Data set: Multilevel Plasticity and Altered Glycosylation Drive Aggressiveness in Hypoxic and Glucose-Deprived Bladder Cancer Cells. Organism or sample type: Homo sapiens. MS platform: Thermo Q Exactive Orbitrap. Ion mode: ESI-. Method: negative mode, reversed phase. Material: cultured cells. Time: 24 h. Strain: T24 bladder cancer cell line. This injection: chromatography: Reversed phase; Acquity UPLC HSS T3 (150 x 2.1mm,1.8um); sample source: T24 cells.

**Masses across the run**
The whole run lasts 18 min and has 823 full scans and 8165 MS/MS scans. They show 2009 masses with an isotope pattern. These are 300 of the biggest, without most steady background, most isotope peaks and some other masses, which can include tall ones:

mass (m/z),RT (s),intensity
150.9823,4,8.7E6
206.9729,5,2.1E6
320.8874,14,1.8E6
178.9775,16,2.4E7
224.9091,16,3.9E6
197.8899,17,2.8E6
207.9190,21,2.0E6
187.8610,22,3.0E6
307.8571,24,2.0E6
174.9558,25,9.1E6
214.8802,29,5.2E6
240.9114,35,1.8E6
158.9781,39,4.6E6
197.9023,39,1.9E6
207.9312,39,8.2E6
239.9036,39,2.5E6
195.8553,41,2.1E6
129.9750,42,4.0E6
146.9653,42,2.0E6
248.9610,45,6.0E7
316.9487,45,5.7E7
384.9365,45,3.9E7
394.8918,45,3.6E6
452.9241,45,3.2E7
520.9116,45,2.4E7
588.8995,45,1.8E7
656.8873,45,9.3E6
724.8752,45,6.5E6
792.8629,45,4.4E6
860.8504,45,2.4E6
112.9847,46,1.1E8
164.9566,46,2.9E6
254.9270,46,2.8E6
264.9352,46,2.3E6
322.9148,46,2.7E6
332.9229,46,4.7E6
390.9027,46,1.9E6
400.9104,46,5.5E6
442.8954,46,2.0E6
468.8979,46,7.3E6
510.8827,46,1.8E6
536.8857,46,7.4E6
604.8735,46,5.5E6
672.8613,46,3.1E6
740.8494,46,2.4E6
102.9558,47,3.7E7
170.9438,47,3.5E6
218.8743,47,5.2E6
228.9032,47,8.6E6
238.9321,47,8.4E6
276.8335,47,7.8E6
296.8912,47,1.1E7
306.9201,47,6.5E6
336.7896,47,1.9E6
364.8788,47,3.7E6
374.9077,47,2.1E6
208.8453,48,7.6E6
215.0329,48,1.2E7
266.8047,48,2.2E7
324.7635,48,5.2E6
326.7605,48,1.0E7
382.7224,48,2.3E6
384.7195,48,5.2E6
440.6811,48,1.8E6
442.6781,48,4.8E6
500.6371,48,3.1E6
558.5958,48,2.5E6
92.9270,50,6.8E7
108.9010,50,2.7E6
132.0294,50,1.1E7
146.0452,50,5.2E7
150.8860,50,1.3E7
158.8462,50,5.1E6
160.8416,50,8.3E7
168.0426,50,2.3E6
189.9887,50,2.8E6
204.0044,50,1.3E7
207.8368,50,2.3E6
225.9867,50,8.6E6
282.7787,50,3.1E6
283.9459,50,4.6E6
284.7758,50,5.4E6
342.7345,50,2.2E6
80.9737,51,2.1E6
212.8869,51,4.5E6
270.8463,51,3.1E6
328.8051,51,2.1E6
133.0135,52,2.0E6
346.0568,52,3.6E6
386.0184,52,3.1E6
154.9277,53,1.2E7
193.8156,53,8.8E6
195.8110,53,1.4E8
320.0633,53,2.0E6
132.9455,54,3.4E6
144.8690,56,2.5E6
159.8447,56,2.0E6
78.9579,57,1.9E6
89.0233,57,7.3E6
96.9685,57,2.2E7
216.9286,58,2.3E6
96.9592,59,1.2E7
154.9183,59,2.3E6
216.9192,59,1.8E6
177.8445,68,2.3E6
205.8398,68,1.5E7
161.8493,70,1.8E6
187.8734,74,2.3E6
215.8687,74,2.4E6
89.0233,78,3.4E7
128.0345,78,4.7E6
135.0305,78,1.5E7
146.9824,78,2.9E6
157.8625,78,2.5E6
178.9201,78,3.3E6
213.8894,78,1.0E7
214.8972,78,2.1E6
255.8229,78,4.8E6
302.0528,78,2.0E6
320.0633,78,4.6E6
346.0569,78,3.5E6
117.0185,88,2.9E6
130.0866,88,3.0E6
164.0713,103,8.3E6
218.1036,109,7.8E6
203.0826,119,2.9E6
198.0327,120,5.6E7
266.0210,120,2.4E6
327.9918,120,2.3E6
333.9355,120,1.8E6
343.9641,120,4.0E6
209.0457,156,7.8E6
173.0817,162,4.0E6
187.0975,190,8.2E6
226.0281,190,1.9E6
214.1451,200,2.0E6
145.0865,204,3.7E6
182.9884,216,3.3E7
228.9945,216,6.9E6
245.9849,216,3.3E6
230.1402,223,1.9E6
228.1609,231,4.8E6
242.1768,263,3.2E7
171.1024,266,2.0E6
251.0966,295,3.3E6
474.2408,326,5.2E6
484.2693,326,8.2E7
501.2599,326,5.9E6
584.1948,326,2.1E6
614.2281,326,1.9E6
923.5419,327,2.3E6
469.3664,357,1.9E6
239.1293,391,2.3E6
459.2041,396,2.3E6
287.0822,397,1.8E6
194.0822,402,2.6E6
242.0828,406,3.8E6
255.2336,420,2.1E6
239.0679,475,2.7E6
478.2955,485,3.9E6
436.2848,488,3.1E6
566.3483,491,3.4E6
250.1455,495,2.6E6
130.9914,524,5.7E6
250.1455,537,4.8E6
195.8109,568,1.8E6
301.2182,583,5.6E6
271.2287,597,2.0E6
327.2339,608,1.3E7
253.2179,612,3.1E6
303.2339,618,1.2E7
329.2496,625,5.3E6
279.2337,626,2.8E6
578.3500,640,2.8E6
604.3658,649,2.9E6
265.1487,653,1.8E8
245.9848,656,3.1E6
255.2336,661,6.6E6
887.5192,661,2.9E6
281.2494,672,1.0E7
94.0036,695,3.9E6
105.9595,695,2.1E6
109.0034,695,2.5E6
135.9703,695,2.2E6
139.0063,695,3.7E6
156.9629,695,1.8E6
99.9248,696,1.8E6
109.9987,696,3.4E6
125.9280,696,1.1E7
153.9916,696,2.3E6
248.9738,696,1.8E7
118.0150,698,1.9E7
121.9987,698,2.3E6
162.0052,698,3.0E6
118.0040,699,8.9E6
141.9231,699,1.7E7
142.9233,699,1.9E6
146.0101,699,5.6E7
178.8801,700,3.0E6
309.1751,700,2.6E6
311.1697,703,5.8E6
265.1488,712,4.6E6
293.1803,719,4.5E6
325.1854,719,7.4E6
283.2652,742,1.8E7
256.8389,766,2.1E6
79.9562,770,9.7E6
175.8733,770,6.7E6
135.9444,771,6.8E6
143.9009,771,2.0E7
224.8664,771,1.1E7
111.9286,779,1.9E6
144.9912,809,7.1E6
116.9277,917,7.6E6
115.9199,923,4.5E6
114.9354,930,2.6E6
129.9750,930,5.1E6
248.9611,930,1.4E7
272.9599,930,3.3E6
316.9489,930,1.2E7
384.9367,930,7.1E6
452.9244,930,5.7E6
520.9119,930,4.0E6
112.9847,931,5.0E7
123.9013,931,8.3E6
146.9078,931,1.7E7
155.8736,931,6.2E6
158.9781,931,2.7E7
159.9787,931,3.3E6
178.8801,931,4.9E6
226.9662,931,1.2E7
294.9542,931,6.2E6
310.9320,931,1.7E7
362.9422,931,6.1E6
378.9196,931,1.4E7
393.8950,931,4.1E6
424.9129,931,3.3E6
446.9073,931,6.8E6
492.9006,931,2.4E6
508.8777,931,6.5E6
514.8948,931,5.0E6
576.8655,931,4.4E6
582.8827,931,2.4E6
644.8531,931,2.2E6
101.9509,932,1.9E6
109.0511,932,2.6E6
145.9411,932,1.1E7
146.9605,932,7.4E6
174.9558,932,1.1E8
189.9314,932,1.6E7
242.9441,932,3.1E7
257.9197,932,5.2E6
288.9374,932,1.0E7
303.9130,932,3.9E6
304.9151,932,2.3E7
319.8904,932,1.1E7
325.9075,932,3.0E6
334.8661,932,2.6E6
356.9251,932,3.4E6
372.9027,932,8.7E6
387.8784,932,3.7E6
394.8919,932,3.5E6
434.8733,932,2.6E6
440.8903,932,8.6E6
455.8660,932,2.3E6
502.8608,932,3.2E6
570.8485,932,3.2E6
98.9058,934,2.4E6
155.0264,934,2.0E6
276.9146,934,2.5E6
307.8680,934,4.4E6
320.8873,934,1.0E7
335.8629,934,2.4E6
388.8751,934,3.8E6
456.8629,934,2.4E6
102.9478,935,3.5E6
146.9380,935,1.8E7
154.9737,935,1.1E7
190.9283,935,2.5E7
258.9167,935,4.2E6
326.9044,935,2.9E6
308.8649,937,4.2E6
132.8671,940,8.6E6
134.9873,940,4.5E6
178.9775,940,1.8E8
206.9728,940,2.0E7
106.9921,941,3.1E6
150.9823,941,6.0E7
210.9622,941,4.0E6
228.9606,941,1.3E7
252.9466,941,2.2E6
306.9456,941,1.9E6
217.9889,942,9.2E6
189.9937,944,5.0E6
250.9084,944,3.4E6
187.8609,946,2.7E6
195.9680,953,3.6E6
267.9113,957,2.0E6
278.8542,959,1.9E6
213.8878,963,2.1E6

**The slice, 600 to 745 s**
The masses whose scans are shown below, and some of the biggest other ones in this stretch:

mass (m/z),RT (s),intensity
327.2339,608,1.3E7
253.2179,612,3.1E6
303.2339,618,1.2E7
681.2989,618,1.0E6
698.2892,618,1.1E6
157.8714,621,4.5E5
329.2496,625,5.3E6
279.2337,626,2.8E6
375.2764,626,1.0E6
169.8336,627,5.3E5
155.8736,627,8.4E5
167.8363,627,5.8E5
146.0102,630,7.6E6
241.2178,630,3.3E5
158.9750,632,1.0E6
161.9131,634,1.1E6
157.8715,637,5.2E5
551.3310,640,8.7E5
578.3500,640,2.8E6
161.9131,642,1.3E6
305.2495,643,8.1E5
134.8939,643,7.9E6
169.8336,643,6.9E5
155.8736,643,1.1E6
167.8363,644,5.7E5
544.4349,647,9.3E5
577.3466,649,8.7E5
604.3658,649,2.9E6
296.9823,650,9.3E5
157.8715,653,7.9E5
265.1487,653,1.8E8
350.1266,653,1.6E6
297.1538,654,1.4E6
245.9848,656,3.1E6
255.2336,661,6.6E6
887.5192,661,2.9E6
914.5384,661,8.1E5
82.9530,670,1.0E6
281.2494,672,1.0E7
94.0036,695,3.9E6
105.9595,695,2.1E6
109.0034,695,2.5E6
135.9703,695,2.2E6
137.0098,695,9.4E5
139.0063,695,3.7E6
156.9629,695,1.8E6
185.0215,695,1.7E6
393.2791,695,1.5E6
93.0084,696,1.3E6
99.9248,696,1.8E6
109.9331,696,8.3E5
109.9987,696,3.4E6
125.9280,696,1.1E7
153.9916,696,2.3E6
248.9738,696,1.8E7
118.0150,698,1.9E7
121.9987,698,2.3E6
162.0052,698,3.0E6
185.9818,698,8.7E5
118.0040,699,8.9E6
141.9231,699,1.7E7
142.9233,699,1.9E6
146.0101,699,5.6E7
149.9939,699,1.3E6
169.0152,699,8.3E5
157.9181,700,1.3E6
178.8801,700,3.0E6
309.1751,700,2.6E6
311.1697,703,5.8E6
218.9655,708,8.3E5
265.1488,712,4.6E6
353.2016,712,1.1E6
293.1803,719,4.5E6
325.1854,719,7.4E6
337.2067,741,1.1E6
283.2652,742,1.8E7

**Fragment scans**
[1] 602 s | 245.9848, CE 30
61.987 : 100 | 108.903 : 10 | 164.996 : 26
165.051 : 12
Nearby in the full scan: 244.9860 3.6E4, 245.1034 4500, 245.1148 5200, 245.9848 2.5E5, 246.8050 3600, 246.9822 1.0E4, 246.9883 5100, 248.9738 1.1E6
Likely inorganic or metal-containing ion. (p = 0.65)

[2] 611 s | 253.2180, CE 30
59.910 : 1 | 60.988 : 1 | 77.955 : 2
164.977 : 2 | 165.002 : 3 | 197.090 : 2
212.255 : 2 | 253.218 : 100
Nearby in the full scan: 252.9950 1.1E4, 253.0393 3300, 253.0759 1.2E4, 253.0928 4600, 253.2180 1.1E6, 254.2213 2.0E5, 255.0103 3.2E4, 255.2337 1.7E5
Ion formula C16H29O2-; adduct and structure open. A better scan would help confirm this.

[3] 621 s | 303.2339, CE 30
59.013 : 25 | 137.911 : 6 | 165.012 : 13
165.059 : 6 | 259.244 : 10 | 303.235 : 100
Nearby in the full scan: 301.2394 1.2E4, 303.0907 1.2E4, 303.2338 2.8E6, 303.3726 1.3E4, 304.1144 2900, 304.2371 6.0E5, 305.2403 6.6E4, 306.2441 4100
Ion formula C20H31O2-; adduct and structure open. A better scan would help confirm this.

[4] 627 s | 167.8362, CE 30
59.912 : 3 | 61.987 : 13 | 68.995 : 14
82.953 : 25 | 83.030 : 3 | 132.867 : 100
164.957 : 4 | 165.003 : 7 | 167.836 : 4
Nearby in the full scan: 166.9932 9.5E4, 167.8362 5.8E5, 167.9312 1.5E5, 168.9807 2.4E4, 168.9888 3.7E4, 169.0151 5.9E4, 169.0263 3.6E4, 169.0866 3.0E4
Likely inorganic or metal-containing ion. (p = 0.80)

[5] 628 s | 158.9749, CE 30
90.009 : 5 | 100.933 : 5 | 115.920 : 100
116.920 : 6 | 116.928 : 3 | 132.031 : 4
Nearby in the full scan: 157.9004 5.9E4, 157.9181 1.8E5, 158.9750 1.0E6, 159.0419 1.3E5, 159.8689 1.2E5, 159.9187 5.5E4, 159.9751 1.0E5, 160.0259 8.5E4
Likely inorganic or metal-containing ion. (p = 0.80)

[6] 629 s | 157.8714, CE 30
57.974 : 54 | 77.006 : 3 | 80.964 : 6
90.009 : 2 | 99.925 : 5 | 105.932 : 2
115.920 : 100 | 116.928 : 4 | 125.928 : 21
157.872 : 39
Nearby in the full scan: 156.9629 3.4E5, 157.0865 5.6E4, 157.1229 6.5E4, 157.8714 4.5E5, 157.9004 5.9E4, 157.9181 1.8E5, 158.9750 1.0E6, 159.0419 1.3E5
Likely inorganic or metal-containing ion. (p = 0.80)

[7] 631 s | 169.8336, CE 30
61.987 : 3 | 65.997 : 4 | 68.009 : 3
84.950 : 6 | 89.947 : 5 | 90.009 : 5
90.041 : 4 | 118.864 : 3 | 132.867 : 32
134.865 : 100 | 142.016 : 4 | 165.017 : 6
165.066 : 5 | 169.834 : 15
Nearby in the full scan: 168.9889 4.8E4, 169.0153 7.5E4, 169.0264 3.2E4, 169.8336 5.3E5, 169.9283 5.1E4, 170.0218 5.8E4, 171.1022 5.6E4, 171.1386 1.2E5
Likely inorganic or metal-containing ion. (p = 0.80)

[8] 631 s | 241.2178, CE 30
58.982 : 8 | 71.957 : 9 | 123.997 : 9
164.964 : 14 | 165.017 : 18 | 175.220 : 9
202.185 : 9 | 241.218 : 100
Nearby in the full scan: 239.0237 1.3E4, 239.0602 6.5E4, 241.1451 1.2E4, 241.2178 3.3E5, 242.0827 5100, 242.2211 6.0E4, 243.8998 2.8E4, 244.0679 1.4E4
Tentative composition C15H29O2-. A better scan would help confirm this.

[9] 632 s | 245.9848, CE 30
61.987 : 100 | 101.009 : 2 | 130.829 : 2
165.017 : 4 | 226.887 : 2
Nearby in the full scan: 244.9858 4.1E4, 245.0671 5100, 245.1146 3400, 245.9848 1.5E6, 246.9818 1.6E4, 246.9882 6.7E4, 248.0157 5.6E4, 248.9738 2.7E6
Likely inorganic or metal-containing ion. (p = 0.65)

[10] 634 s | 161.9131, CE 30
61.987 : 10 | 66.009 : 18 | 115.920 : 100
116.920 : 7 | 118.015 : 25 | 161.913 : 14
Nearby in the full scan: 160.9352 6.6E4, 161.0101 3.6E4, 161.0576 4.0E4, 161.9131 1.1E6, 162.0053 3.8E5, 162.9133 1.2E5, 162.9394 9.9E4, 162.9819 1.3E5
Likely inorganic or metal-containing ion. (p = 0.80)

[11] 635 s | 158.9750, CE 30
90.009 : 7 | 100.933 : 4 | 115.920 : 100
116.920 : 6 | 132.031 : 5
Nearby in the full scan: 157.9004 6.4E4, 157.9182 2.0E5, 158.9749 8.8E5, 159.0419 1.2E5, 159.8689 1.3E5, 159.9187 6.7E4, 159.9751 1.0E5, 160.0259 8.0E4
Likely inorganic or metal-containing ion. (p = 0.80)

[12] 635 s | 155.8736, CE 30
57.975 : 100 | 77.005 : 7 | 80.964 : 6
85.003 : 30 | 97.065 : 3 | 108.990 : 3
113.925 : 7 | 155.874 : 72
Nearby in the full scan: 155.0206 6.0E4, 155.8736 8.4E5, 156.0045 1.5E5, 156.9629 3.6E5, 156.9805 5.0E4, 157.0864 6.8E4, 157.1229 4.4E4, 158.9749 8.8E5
Likely inorganic or metal-containing ion. A better scan would help confirm this. (p = 0.78)

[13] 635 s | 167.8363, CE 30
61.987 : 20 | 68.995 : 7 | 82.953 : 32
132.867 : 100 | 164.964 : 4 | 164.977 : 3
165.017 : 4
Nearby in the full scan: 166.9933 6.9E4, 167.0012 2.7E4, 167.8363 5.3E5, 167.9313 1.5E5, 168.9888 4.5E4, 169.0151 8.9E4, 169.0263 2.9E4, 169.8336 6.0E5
Likely inorganic or metal-containing ion. (p = 0.80)

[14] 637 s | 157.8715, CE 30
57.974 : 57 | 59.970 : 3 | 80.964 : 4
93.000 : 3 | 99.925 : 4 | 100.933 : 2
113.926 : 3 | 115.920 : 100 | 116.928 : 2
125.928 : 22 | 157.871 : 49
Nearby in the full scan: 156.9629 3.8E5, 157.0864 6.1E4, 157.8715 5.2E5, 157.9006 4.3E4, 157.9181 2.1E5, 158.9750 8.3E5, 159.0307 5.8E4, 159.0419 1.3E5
Likely inorganic or metal-containing ion. (p = 0.80)

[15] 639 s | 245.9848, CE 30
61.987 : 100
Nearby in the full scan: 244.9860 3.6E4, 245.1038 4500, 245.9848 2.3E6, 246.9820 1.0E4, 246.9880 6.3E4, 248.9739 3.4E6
Likely inorganic or metal-containing ion. A better scan would help confirm this. (p = 0.78)

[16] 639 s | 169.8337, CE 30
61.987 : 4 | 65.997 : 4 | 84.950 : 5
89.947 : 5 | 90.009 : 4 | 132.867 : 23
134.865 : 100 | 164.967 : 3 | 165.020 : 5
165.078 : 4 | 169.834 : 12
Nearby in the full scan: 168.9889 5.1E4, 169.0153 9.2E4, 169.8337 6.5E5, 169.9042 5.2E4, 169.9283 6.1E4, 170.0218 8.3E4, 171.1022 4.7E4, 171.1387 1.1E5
Likely inorganic or metal-containing ion. (p = 0.80)

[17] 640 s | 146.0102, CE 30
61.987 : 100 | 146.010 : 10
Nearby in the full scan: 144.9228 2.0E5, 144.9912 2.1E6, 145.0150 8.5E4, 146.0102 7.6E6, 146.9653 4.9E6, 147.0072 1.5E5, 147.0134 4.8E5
Tentative composition C4H4NO5-. A better scan would help confirm this.

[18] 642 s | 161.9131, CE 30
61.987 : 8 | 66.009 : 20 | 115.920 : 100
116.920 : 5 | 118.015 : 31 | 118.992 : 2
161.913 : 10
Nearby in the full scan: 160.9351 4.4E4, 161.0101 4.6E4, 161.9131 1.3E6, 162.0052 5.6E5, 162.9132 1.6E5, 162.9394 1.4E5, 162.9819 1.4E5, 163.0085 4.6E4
Likely inorganic or metal-containing ion. (p = 0.80)

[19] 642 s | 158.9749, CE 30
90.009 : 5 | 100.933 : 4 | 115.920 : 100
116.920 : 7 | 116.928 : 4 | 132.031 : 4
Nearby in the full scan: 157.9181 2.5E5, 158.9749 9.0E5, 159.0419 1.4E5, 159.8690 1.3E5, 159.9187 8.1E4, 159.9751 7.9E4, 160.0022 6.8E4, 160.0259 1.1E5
Likely inorganic or metal-containing ion. (p = 0.80)

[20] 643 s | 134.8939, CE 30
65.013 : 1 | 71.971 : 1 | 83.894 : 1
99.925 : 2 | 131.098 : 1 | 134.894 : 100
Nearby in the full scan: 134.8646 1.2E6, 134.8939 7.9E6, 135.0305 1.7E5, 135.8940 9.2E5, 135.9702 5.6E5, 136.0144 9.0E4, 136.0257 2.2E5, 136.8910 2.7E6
Likely inorganic or metal-containing ion. (p = 0.65)

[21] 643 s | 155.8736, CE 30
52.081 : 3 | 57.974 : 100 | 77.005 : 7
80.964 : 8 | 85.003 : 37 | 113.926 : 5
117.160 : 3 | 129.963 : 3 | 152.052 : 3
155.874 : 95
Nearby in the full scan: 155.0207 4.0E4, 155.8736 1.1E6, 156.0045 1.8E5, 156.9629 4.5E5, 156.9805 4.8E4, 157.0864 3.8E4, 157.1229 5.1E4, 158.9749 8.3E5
Likely inorganic or metal-containing ion. A better scan would help confirm this. (p = 0.78)

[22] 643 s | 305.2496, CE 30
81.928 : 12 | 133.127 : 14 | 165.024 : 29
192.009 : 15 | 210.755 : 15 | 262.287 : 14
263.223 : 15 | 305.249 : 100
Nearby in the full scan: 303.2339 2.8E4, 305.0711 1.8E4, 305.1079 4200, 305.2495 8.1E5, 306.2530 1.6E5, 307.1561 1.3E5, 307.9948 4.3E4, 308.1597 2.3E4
Tentative composition C20H33O2-. A better scan would help confirm this. Much of the strong signal is not assigned to this ion.

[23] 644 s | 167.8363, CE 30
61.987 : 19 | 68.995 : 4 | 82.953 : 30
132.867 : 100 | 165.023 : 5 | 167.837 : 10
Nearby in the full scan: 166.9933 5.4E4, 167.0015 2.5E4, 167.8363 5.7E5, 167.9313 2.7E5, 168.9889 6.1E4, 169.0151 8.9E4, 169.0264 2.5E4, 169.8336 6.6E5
Likely inorganic or metal-containing ion. (p = 0.80)

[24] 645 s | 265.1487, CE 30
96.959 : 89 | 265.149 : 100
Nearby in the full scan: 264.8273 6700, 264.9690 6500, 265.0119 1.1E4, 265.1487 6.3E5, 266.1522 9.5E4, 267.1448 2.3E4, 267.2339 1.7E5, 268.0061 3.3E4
Ion formula C12H25O4S-; adduct and structure open. A better scan would help confirm this.

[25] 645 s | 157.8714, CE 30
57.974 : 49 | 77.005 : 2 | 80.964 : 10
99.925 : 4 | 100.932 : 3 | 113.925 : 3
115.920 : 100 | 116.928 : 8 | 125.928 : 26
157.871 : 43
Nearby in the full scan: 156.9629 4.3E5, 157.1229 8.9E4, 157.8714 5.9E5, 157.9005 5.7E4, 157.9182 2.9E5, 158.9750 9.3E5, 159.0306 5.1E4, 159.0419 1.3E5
Likely inorganic or metal-containing ion. (p = 0.80)

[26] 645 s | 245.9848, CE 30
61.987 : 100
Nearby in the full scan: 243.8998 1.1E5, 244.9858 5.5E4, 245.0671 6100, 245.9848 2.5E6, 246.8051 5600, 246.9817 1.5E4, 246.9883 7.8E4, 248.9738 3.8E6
Likely inorganic or metal-containing ion. A better scan would help confirm this. (p = 0.78)

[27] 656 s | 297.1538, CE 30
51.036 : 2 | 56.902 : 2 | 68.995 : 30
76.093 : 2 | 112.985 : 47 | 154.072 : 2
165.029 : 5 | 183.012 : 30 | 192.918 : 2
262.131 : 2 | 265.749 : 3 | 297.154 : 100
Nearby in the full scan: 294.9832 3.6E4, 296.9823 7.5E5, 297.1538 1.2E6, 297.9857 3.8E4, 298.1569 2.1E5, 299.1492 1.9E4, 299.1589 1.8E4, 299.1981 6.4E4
Ion formula C16H25O3S-; adduct and structure open. A better scan would help confirm this.

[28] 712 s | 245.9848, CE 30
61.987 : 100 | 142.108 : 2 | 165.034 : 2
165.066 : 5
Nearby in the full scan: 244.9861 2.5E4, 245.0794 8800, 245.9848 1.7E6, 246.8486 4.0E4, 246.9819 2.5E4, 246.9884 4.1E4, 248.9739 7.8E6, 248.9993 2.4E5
Likely inorganic or metal-containing ion. A better scan would help confirm this. (p = 0.78)

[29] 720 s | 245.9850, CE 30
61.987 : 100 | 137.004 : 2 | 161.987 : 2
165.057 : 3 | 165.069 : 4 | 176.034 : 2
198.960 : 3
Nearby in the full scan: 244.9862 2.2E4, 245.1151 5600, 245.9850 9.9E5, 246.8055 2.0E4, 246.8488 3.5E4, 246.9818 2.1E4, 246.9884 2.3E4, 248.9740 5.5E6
Likely inorganic or metal-containing ion. A better scan would help confirm this. (p = 0.78)

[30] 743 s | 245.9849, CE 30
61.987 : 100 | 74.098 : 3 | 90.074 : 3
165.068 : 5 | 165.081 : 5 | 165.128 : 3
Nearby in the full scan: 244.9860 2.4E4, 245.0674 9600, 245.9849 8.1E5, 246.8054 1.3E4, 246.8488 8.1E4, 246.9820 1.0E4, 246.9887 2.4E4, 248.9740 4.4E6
Likely inorganic or metal-containing ion. A better scan would help confirm this. (p = 0.78)

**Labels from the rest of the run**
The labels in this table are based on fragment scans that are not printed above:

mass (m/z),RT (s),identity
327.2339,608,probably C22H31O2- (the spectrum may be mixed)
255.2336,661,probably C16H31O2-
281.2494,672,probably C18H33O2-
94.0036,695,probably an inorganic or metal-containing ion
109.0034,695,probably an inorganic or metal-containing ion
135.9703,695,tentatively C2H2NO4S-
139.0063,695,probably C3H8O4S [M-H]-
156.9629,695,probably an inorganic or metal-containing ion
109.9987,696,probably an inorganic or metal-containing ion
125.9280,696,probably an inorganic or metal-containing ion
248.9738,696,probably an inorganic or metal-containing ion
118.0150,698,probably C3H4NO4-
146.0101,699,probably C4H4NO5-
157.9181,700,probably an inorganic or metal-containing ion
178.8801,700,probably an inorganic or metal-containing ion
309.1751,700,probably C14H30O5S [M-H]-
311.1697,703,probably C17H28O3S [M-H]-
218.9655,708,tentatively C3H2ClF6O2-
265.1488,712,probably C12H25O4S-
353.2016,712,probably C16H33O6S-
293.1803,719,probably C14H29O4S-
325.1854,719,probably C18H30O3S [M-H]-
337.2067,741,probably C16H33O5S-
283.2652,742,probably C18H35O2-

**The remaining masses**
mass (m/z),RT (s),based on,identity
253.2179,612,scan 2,probably C16H29O2-
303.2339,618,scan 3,probably C20H31O2-
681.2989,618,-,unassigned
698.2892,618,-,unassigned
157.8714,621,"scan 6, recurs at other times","probably an inorganic or metal-containing ion (perhaps background, or a peak's tail)"
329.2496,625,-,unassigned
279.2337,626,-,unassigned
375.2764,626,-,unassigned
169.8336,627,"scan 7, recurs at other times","probably an inorganic or metal-containing ion (perhaps background, or a peak's tail)"
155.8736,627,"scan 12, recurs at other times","probably an inorganic or metal-containing ion (perhaps background, or a peak's tail)"
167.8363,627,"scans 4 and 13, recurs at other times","probably an inorganic or metal-containing ion (perhaps background, or a peak's tail)"
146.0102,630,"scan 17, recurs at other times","tentatively C4H4NO5- (perhaps background, or a peak's tail)"
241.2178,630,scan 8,tentatively C15H29O2-
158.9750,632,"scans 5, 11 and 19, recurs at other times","probably an inorganic or metal-containing ion (perhaps background, or a peak's tail)"
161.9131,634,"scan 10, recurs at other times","probably an inorganic or metal-containing ion (perhaps background, or a peak's tail)"
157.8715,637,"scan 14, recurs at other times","probably an inorganic or metal-containing ion (perhaps background, or a peak's tail)"
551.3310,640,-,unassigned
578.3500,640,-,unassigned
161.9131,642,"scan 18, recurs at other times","probably an inorganic or metal-containing ion (perhaps background, or a peak's tail)"
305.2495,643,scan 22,tentatively C20H33O2- (the spectrum may be mixed)
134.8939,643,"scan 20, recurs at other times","probably an inorganic or metal-containing ion (perhaps background, or a peak's tail)"
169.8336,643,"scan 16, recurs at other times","probably an inorganic or metal-containing ion (perhaps background, or a peak's tail)"
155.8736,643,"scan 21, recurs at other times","probably an inorganic or metal-containing ion (perhaps background, or a peak's tail)"
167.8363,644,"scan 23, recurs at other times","probably an inorganic or metal-containing ion (perhaps background, or a peak's tail)"
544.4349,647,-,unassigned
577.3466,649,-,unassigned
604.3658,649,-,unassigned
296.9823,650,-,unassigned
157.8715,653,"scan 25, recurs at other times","probably an inorganic or metal-containing ion (perhaps background, or a peak's tail)"
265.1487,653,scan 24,probably C12H25O4S-
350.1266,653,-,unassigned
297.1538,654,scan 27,probably C16H25O3S-
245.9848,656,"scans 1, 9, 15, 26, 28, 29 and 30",probably an inorganic or metal-containing ion
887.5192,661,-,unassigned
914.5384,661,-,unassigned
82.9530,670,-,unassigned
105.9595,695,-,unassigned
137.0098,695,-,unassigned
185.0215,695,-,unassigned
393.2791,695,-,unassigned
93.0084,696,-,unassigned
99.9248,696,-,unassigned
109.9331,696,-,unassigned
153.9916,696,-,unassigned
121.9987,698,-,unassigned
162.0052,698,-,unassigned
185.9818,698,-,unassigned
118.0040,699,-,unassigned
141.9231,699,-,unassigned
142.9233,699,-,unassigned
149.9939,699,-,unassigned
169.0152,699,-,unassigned